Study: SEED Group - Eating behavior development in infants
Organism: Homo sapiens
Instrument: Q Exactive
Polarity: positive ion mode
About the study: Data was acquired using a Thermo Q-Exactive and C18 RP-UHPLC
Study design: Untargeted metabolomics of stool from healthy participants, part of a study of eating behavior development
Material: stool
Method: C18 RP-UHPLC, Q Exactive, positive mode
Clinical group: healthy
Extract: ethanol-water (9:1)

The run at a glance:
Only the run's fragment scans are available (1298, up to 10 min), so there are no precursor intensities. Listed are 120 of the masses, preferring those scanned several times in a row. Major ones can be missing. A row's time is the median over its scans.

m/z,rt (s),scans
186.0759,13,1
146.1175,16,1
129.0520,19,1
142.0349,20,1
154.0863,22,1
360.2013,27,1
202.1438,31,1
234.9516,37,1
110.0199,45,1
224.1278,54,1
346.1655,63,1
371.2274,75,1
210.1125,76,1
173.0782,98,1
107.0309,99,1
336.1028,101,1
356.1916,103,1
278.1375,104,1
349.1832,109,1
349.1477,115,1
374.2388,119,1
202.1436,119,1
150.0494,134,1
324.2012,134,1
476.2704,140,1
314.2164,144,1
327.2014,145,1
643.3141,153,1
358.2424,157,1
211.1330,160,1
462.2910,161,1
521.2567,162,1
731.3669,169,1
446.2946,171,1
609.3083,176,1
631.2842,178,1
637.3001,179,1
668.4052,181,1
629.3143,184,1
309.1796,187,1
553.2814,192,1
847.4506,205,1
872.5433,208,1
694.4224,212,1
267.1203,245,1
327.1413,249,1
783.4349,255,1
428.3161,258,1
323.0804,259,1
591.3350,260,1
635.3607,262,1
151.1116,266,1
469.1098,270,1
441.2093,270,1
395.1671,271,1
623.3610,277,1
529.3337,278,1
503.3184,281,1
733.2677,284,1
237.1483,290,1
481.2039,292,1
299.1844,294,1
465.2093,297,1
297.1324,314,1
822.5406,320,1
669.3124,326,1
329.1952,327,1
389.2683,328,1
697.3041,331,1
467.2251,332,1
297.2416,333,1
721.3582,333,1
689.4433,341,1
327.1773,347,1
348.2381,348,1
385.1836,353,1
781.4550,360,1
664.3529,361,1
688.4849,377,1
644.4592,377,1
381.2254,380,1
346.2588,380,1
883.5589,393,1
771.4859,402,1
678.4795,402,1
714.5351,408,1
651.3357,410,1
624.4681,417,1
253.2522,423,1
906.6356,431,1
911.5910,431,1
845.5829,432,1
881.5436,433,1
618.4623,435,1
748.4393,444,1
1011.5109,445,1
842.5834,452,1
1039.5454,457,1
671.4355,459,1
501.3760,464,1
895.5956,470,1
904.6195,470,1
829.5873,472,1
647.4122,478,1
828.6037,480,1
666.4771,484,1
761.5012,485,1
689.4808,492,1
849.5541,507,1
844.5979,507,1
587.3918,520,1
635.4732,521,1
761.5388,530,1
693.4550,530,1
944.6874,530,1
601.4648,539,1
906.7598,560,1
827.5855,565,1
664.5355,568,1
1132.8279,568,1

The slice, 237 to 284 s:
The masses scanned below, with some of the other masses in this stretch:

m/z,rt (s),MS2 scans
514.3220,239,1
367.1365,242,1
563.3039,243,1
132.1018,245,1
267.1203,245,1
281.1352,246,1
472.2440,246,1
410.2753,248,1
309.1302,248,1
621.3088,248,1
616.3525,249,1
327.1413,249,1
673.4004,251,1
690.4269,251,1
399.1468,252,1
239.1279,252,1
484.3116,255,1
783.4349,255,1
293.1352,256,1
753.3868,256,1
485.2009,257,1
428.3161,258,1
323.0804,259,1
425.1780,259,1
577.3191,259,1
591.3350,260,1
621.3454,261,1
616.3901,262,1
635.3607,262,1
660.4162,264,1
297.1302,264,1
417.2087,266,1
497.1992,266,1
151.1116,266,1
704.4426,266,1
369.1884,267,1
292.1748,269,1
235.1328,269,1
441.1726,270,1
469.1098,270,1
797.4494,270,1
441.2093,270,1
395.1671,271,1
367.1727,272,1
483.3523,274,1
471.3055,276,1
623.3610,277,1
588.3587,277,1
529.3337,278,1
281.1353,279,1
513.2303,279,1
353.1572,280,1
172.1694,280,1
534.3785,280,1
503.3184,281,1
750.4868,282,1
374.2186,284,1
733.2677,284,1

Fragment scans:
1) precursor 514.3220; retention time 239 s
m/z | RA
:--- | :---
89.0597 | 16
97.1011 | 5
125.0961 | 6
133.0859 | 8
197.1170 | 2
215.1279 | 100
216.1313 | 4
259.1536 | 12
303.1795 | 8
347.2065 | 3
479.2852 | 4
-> Ion C23H48NO11+, likely [M+NH4]+ of C23H44O11; structure open.
Assigned peaks: 479.2852 C23H43O10+ (H2O + NH3 lost); 259.1536 C13H23O5+; 215.1279 C11H19O4+; 125.0961 C8H13O+; 97.1011 C7H13+; 89.0597 C4H9O2+
Ranked candidates for C23H44O11 [M+NH4]+: O=C(O)CCCCCCCC(=O)OCCOCCOCCOCCOCCOCCOCCO (in silico) 0.15; O=C(CCCCCCCC(=O)OCCOCCOCCOCCO)OCCOCCOCCO (in silico) 0.07; something else 0.78

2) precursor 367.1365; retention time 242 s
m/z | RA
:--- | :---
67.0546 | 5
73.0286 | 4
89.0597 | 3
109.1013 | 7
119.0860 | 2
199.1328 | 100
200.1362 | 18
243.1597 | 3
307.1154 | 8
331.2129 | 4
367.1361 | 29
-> Ion C16H24NaO8+, likely [M+Na]+ of C16H24O8; structure open.
Assigned peaks: 367.1361 C16H24NaO8+ precursor; 307.1154 C14H20NaO6+ (C2H4O2 lost); 199.1328 C11H19O3+; 109.1013 C8H13+; 73.0286 C3H5O2+; 67.0546 C5H7+

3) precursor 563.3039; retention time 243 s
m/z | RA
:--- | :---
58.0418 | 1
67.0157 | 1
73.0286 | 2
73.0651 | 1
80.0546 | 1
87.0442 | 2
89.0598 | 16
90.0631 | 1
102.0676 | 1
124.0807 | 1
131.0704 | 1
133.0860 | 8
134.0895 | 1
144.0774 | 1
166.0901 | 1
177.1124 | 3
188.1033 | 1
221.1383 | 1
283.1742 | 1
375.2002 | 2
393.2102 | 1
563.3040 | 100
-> Ion C25H48NaO12+, likely [M+Na]+ of C25H48O12; structure open. Another ion of the same compound would help confirm this.
Assigned peaks: 563.3040 C25H48NaO12+ precursor; 221.1383 C10H21O5+; 177.1124 C8H17O4+; 89.0598 C4H9O2+; 87.0442 C4H7O2+; 73.0651 C4H9O+; 73.0286 C3H5O2+; 67.0157 C2H4NaO+

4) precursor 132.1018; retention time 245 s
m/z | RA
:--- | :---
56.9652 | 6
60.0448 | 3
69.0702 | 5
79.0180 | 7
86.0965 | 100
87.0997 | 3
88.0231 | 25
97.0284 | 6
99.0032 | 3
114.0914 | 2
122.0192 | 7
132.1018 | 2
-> [M+H]+ of C6H13NO2; a weak lead is Leucine, CC(C)CC(N)C(=O)O or something close to it. Likely class: Carboxylic acids and derivatives.
Assigned peaks: 132.1018 C6H14NO2+ precursor; 86.0965 C5H12N+ (CH2O2 lost); 69.0702 C5H9+ (CH5NO2 lost)

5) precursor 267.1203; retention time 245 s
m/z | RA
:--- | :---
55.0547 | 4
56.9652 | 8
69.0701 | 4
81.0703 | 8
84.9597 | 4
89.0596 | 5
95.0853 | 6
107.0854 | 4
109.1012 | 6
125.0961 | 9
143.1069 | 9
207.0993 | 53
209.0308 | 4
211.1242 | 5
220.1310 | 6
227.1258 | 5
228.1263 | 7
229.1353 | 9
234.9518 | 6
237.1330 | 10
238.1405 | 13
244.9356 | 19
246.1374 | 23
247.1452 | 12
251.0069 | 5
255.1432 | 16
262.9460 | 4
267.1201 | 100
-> Ion formula probably C12H20NaO5+.

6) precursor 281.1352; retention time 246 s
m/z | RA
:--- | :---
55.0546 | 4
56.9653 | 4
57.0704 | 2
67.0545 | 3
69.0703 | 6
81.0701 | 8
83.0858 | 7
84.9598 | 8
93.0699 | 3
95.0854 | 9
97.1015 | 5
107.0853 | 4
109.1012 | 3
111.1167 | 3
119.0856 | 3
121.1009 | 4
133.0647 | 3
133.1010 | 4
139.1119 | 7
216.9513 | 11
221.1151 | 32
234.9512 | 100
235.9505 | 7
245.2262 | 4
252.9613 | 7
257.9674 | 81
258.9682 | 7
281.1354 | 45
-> Ion formula probably C13H22NaO5+. Another ion of the same compound would help confirm this. Much of the strong signal is not assigned to this ion.

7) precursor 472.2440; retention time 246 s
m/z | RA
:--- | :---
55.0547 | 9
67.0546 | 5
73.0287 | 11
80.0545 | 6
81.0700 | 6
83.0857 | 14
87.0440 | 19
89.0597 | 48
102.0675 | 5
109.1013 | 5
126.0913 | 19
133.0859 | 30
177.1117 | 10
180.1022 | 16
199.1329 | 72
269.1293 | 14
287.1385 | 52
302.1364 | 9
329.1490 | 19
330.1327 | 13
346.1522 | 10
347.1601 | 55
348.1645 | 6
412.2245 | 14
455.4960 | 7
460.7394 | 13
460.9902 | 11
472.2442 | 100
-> Ion C25H34N3O6+, likely [M+H]+ of C25H33N3O6; structure open. A better scan would help confirm this.
Assigned peaks: 472.2442 C25H34N3O6+ precursor; 412.2245 C23H30N3O4+ (C2H4O2 lost); 347.1601 C18H23N2O5+; 346.1522 C18H22N2O5+•; 330.1327 C18H20NO5+; 329.1490 C18H21N2O4+; 302.1364 C12H20N3O6+; 287.1385 C16H19N2O3+; 269.1293 C16H17N2O2+; 199.1329 C11H19O3+; 180.1022 C10H14NO2+; 126.0913 C7H12NO+; 109.1013 C8H13+; 87.0440 C4H7O2+; 83.0857 C6H11+; 81.0700 C6H9+; 73.0287 C3H5O2+; 67.0546 C5H7+; 55.0547 C4H7+

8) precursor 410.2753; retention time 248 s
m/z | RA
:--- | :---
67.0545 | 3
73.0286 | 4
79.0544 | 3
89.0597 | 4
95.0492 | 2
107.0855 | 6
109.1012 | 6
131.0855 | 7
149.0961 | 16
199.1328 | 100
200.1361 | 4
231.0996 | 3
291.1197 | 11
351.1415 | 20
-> Ion C19H40NO8+, likely [M+NH4]+ of C19H36O8; structure open. Likely class: Fatty Acyls.
Assigned peaks: 199.1328 C11H19O3+; 149.0961 C10H13O+; 131.0855 C10H11+; 109.1012 C8H13+; 107.0855 C8H11+
Ranked candidates for C19H36O8 [M+NH4]+: O=CCCCCCCCC(=O)OCCOCCOCCOCCOCCO (in silico) 0.06; COC(=O)CCCCCCCCC(=O)OCCOCCOCCOCCO (in silico) 0.04; O=C(O)CCCCCCCCCC(=O)OCCOCCOCCOCCO (in silico) 0.03; something else 0.87

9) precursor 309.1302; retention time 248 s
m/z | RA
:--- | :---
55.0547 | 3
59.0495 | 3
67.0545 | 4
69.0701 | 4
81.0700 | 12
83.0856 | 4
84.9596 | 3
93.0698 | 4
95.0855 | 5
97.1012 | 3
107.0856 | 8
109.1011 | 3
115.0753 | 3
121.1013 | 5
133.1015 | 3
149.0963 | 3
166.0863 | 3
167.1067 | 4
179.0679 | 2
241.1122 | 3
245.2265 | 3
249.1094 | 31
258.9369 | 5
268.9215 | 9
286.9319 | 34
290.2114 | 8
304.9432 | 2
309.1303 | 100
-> Ion C14H22NaO6+, likely [M+Na]+ of C14H22O6; structure open.
Assigned peaks: 309.1303 C14H22NaO6+ precursor; 249.1094 C12H18NaO4+ (C2H4O2 lost); 179.0679 C8H12NaO3+; 167.1067 C10H15O2+; 149.0963 C10H13O+; 121.1013 C9H13+; 115.0753 C6H11O2+; 109.1011 C8H13+; 107.0856 C8H11+; 97.1012 C7H13+; 95.0855 C7H11+; 93.0698 C7H9+; 83.0856 C6H11+; 81.0700 C6H9+; 69.0701 C5H9+; 67.0545 C5H7+; 59.0495 C3H7O+; 55.0547 C4H7+

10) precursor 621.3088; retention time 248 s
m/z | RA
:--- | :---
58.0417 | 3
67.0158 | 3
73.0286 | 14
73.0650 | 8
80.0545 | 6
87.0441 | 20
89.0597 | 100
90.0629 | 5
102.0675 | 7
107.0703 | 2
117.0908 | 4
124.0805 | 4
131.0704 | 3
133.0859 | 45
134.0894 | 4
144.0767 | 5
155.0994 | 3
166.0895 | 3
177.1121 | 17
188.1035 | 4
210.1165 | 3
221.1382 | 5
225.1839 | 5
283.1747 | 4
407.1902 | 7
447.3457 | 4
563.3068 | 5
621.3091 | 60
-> Ion C27H50NaO14+, likely [M+Na]+ of C27H50O14; structure open. Likely class: Carboxylic acids and derivatives. Another ion of the same compound would help confirm this.
Assigned peaks: 621.3091 C27H50NaO14+ precursor; 283.1747 C12H27O7+; 221.1382 C10H21O5+; 177.1121 C8H17O4+; 117.0908 C6H13O2+; 89.0597 C4H9O2+; 87.0441 C4H7O2+; 73.0650 C4H9O+; 73.0286 C3H5O2+

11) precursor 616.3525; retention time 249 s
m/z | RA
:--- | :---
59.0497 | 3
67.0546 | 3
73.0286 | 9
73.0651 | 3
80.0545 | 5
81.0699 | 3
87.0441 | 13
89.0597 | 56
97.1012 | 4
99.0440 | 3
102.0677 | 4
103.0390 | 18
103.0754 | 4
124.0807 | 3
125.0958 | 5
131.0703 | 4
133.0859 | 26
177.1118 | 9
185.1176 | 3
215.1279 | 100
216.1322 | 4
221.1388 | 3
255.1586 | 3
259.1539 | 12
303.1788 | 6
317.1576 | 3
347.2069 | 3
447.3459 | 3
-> Elutes with scan 10, and the two masses fit one molecule, C27H50O14, as [M+Na]+ there and [M+NH4]+ here. So this ion is probably C27H54NO14+.
Assigned peaks: 303.1788 C15H27O6+; 259.1539 C13H23O5+; 215.1279 C11H19O4+; 177.1118 C8H17O4+; 125.0958 C8H13O+; 103.0390 C4H7O3+; 89.0597 C4H9O2+; 87.0441 C4H7O2+; 73.0286 C3H5O2+

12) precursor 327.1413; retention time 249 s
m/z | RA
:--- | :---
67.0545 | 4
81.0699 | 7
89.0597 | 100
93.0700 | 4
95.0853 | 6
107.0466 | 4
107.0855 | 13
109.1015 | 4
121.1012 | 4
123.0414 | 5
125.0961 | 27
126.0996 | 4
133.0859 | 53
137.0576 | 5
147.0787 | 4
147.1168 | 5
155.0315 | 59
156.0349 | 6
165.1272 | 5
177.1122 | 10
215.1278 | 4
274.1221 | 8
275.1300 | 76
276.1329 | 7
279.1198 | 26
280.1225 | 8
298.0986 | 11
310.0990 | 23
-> Ion formula probably C14H24NaO7+. The call may need more than this one scan.
Assigned peaks: 279.1198 C13H20NaO5+ (CH4O2 lost); 215.1278 C11H19O4+; 177.1122 C8H17O4+; 165.1272 C11H17O+; 155.0315 C5H8NaO4+; 147.1168 C11H15+; 147.0787 C8H12NaO+; 137.0576 C6H10NaO2+; 125.0961 C8H13O+; 123.0414 C5H8NaO2+; 121.1012 C9H13+; 109.1015 C8H13+; 107.0855 C8H11+; 95.0853 C7H11+; 89.0597 C4H9O2+; 81.0699 C6H9+

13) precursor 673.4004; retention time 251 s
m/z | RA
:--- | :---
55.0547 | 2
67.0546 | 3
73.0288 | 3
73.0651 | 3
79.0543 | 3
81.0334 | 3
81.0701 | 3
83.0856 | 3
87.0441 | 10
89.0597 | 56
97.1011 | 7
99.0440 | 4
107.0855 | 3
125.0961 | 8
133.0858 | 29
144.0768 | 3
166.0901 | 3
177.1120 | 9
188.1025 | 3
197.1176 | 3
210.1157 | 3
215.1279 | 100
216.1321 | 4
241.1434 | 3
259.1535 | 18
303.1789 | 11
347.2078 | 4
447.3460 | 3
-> The ion is C31H61O15+.
Assigned peaks: 347.2078 C17H31O7+; 303.1789 C15H27O6+; 259.1535 C13H23O5+; 215.1279 C11H19O4+; 177.1120 C8H17O4+; 125.0961 C8H13O+; 99.0440 C5H7O2+; 97.1011 C7H13+; 89.0597 C4H9O2+; 87.0441 C4H7O2+

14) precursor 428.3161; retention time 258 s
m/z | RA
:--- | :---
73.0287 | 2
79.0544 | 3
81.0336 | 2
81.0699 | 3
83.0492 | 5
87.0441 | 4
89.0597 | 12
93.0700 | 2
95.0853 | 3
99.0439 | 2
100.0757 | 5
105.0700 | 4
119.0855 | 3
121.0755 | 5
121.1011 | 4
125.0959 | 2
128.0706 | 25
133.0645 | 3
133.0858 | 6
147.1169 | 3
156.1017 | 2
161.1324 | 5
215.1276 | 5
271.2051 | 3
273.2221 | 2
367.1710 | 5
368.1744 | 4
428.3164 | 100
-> The ion is C27H42NO3+.
Assigned peaks: 428.3164 C27H42NO3+ precursor; 273.2221 C19H29O+; 271.2051 C19H27O+; 161.1324 C12H17+; 156.1017 C8H14NO2+; 147.1169 C11H15+; 133.0645 C9H9O+; 128.0706 C6H10NO2+; 125.0959 C8H13O+; 121.1011 C9H13+; 119.0855 C9H11+; 105.0700 C8H9+; 100.0757 C5H10NO+; 99.0439 C5H7O2+; 95.0853 C7H11+; 93.0700 C7H9+; 87.0441 C4H7O2+; 83.0492 C5H7O+; 81.0699 C6H9+; 81.0336 C5H5O+; 79.0544 C6H7+; 73.0287 C3H5O2+

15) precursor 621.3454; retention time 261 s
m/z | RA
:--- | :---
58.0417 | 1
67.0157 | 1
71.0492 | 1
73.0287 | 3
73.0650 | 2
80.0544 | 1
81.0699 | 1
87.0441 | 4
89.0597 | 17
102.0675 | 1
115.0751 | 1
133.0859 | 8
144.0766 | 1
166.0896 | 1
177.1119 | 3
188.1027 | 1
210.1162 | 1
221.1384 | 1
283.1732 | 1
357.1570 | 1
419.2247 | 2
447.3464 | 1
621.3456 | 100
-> Ion C28H54NaO13+, likely [M+Na]+ of C28H54O13; structure open. Another ion of the same compound would help confirm this.
Assigned peaks: 621.3456 C28H54NaO13+ precursor; 447.3464 C26H48NaO4+; 283.1732 C12H27O7+; 221.1384 C10H21O5+; 177.1119 C8H17O4+; 115.0751 C6H11O2+; 89.0597 C4H9O2+; 87.0441 C4H7O2+; 81.0699 C6H9+; 73.0650 C4H9O+; 73.0287 C3H5O2+; 67.0157 C2H4NaO+

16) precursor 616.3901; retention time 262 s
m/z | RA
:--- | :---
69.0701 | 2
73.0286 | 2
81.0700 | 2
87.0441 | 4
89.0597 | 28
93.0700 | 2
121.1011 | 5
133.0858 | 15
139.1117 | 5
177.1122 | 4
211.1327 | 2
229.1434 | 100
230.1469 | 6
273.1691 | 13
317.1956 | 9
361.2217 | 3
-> Appears at about the same time as scan 15, and together they fit one molecule, C28H54O13, as [M+Na]+ there and [M+NH4]+ here. The ion is then C28H58NO13+.
Assigned peaks: 317.1956 C16H29O6+; 273.1691 C14H25O5+; 229.1434 C12H21O4+; 139.1117 C9H15O+; 121.1011 C9H13+; 89.0597 C4H9O2+
Ranked candidates for C28H54O13 [M+NH4]+: O=C(CCCCCCCCC(=O)OCCOCCOCCOCCOCCO)OCCOCCOCCOCCO (in silico) 0.09; O=C(O)CCCCCCCCC(=O)OCCOCCOCCOCCOCCOCCOCCOCCOCCO (in silico) 0.07; something else 0.84

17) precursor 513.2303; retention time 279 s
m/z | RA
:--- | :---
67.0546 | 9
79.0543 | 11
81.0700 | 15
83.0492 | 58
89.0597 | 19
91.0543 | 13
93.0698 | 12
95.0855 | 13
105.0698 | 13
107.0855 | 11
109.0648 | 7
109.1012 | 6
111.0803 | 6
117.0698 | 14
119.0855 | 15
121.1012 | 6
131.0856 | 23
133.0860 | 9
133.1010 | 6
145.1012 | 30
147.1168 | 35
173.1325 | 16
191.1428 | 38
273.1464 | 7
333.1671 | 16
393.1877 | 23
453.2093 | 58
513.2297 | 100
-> Ion C23H38NaO11+, likely [M+Na]+ of C23H38O11; structure open. Another ion of the same compound would help confirm this.
Assigned peaks: 513.2297 C23H38NaO11+ precursor; 453.2093 C21H34NaO9+ (C2H4O2 lost); 393.1877 C19H30NaO7+; 333.1671 C17H26NaO5+; 273.1464 C15H22NaO3+; 191.1428 C13H19O+; 173.1325 C13H17+; 147.1168 C11H15+; 145.1012 C11H13+; 131.0856 C10H11+; 121.1012 C9H13+; 119.0855 C9H11+; 117.0698 C9H9+; 111.0803 C7H11O+; 109.1012 C8H13+; 109.0648 C7H9O+; 107.0855 C8H11+; 105.0698 C8H9+; 95.0855 C7H11+; 93.0698 C7H9+; 91.0543 C7H7+; 89.0597 C4H9O2+; 83.0492 C5H7O+; 81.0700 C6H9+; 79.0543 C6H7+; 67.0546 C5H7+

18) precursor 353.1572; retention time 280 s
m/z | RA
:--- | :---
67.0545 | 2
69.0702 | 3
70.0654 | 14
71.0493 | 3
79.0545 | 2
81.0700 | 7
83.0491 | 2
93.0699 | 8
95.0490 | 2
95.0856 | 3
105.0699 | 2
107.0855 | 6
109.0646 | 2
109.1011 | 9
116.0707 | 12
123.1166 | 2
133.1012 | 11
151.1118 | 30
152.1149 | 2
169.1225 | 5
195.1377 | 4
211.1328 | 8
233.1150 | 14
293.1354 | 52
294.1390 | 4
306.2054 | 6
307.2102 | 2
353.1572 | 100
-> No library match. Formula: undetermined. Neutral losses: C2H4O2 to 293.1354. Small ions: 116.0707 C5H10NO2+, 109.1011 C8H13+, 107.0855 C8H11+, 95.0856 C7H11+, 93.0699 C7H9+, 81.0700 C6H9+, 70.0654 C4H8N+, 69.0702 C5H9+. Often a marker: 70.0654 (proline immonium); isomers are possible.

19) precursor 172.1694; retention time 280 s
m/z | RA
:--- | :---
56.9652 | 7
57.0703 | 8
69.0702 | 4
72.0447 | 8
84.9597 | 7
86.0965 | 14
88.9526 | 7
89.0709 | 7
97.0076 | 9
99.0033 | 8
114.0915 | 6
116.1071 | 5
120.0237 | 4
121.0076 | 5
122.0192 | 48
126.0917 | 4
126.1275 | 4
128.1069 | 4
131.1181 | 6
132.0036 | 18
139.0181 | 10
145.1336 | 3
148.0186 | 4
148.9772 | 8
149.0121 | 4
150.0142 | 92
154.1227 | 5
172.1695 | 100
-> Ion C10H22NO+, likely [M+H]+ of C10H21NO; structure open. Much of the strong signal is not assigned to this ion.

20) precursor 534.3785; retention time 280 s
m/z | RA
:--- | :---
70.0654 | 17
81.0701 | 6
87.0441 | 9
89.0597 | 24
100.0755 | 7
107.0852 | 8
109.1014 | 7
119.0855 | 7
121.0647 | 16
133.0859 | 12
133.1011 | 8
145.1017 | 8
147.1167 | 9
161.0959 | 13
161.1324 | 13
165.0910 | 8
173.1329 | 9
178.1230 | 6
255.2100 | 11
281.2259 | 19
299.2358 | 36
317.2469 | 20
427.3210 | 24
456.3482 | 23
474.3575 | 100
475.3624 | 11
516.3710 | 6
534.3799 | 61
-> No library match. Formula: undetermined. Neutral losses: C2H4O2 to 474.3575. Small ions: 173.1329 C13H17+, 161.1324 C12H17+, 147.1167 C11H15+, 145.1017 C11H13+, 119.0855 C9H11+, 109.1014 C8H13+, 107.0852 C8H11+, 89.0597 C4H9O2+, 87.0441 C4H7O2+, 81.0701 C6H9+, 70.0654 C4H8N+. Often a marker: 89.0597 (polyethylene glycol unit), 70.0654 (proline immonium); isomers are possible.

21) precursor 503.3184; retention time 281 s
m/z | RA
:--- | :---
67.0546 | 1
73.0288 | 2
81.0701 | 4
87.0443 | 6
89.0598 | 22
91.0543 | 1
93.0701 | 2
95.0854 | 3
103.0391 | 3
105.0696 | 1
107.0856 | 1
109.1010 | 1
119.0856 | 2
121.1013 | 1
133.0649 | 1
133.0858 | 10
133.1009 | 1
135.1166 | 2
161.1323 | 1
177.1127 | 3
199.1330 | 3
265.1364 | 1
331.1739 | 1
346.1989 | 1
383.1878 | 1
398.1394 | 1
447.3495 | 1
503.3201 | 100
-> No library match. Candidate ion formulas, none certain: C26H47O9+, score 0.09. Small ions: 161.1323 C12H17+, 135.1166 C10H15+, 121.1013 C9H13+, 119.0856 C9H11+, 109.1010 C8H13+, 107.0856 C8H11+, 105.0696 C8H9+, 103.0391 C4H7O3+, 95.0854 C7H11+, 93.0701 C7H9+, 91.0543 C7H7+, 89.0598 C4H9O2+, 87.0443 C4H7O2+, 81.0701 C6H9+, 73.0288 C3H5O2+, 67.0546 C5H7+. Often a marker: 89.0598 (polyethylene glycol unit); isomers are possible.

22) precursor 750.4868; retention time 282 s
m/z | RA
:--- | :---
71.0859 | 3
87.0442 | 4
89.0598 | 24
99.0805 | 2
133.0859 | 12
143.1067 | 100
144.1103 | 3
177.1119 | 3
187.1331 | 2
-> Ion C34H72NO16+, likely [M+NH4]+ of C34H68O16; structure open.
Assigned peaks: 143.1067 C8H15O2+; 89.0598 C4H9O2+
Ranked candidates for C34H68O16 [M+NH4]+: CCCCCC(=O)OCCOCCOCCOCCOCCOCCOCCOCCOCCOCCOCCOCCOCCOCCO (in silico) 0.20; something else 0.80

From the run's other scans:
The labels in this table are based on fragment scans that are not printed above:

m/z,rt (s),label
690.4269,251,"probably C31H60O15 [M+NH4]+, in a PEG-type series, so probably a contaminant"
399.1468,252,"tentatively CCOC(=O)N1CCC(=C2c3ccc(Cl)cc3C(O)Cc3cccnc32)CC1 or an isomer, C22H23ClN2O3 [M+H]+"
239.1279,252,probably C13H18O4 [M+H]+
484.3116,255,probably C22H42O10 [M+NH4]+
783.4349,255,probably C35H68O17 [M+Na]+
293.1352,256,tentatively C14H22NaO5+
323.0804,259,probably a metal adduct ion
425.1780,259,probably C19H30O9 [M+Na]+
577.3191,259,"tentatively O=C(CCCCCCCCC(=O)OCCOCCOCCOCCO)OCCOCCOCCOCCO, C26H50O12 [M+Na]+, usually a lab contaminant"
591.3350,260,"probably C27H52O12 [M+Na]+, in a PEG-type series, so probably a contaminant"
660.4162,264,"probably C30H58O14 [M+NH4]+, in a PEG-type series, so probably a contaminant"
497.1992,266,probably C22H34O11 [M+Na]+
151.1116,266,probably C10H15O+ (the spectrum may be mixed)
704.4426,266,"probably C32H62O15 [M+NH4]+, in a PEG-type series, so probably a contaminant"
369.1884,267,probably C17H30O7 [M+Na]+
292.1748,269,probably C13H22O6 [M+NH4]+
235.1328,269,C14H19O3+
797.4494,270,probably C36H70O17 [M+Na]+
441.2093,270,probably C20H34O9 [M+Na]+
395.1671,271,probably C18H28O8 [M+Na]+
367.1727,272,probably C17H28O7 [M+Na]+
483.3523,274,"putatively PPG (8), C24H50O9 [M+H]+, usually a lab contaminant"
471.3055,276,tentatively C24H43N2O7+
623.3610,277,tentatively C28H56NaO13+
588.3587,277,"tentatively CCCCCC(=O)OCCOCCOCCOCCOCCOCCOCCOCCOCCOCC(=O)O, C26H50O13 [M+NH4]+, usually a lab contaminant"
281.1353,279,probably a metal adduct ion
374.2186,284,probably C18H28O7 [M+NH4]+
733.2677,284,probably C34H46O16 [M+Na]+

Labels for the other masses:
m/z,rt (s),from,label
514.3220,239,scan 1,"probably C23H44O11 [M+NH4]+, in a PEG-type series, so probably a contaminant"
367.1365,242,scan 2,probably C16H24O8 [M+Na]+
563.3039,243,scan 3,probably C25H48O12 [M+Na]+
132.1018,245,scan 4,"tentatively Leucine or an isomer, C6H13NO2 [M+H]+"
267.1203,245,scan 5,tentatively C12H20NaO5+
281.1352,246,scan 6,tentatively C13H22NaO5+ (the spectrum may be mixed)
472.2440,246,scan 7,probably C25H33N3O6 [M+H]+
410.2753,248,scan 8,probably C19H36O8 [M+NH4]+
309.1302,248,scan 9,probably C14H22O6 [M+Na]+
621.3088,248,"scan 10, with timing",probably [M+Na]+ of the molecule that gives 616.3525 (C27H50O14)
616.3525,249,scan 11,probably C27H50O14 [M+NH4]+
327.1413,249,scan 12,tentatively C14H24NaO7+
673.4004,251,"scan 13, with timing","probably [M+H]+ of the molecule that gives 690.4269 (C31H60O15), in a PEG-type series, so probably a contaminant"
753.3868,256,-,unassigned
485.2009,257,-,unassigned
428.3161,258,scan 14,C27H42NO3+
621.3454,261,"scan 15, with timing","probably [M+Na]+ of the molecule that gives 616.3901 (C28H54O13), in a PEG-type series, so probably a contaminant"
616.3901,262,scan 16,"probably C28H54O13 [M+NH4]+, in a PEG-type series, so probably a contaminant"
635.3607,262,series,"probably an ethoxylated polymer, one of a series 44.026 Da apart in neutral mass"
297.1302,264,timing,probably [M+Na]+ of the molecule that gives 292.1748 (C13H22O6)
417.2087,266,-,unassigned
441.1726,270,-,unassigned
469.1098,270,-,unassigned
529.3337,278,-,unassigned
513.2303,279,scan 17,probably C23H38O11 [M+Na]+
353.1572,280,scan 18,unassigned
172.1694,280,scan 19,probably C10H21NO [M+H]+ (the spectrum may be mixed)
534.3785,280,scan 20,unassigned
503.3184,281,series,"probably an ethoxylated polymer, one of a series 44.026 Da apart in neutral mass"
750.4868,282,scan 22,probably C34H68O16 [M+NH4]+

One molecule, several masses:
- At 249 s, 2 masses probably come from one molecule, C27H50O14: 616.3525 [M+NH4]+ and 621.3088 [M+Na]+.
- At 251 s, 2 masses probably come from one molecule, C31H60O15, in a PEG-type series, so probably a contaminant: 690.4269 [M+NH4]+ and 673.4004 [M+H]+.
- At 262 s, 2 masses probably come from one molecule, C28H54O13, in a PEG-type series, so probably a contaminant: 616.3901 [M+NH4]+ and 621.3454 [M+Na]+.
- At 269 s, 2 masses probably come from one molecule, C13H22O6: 292.1748 [M+NH4]+ and 297.1302 [M+Na]+.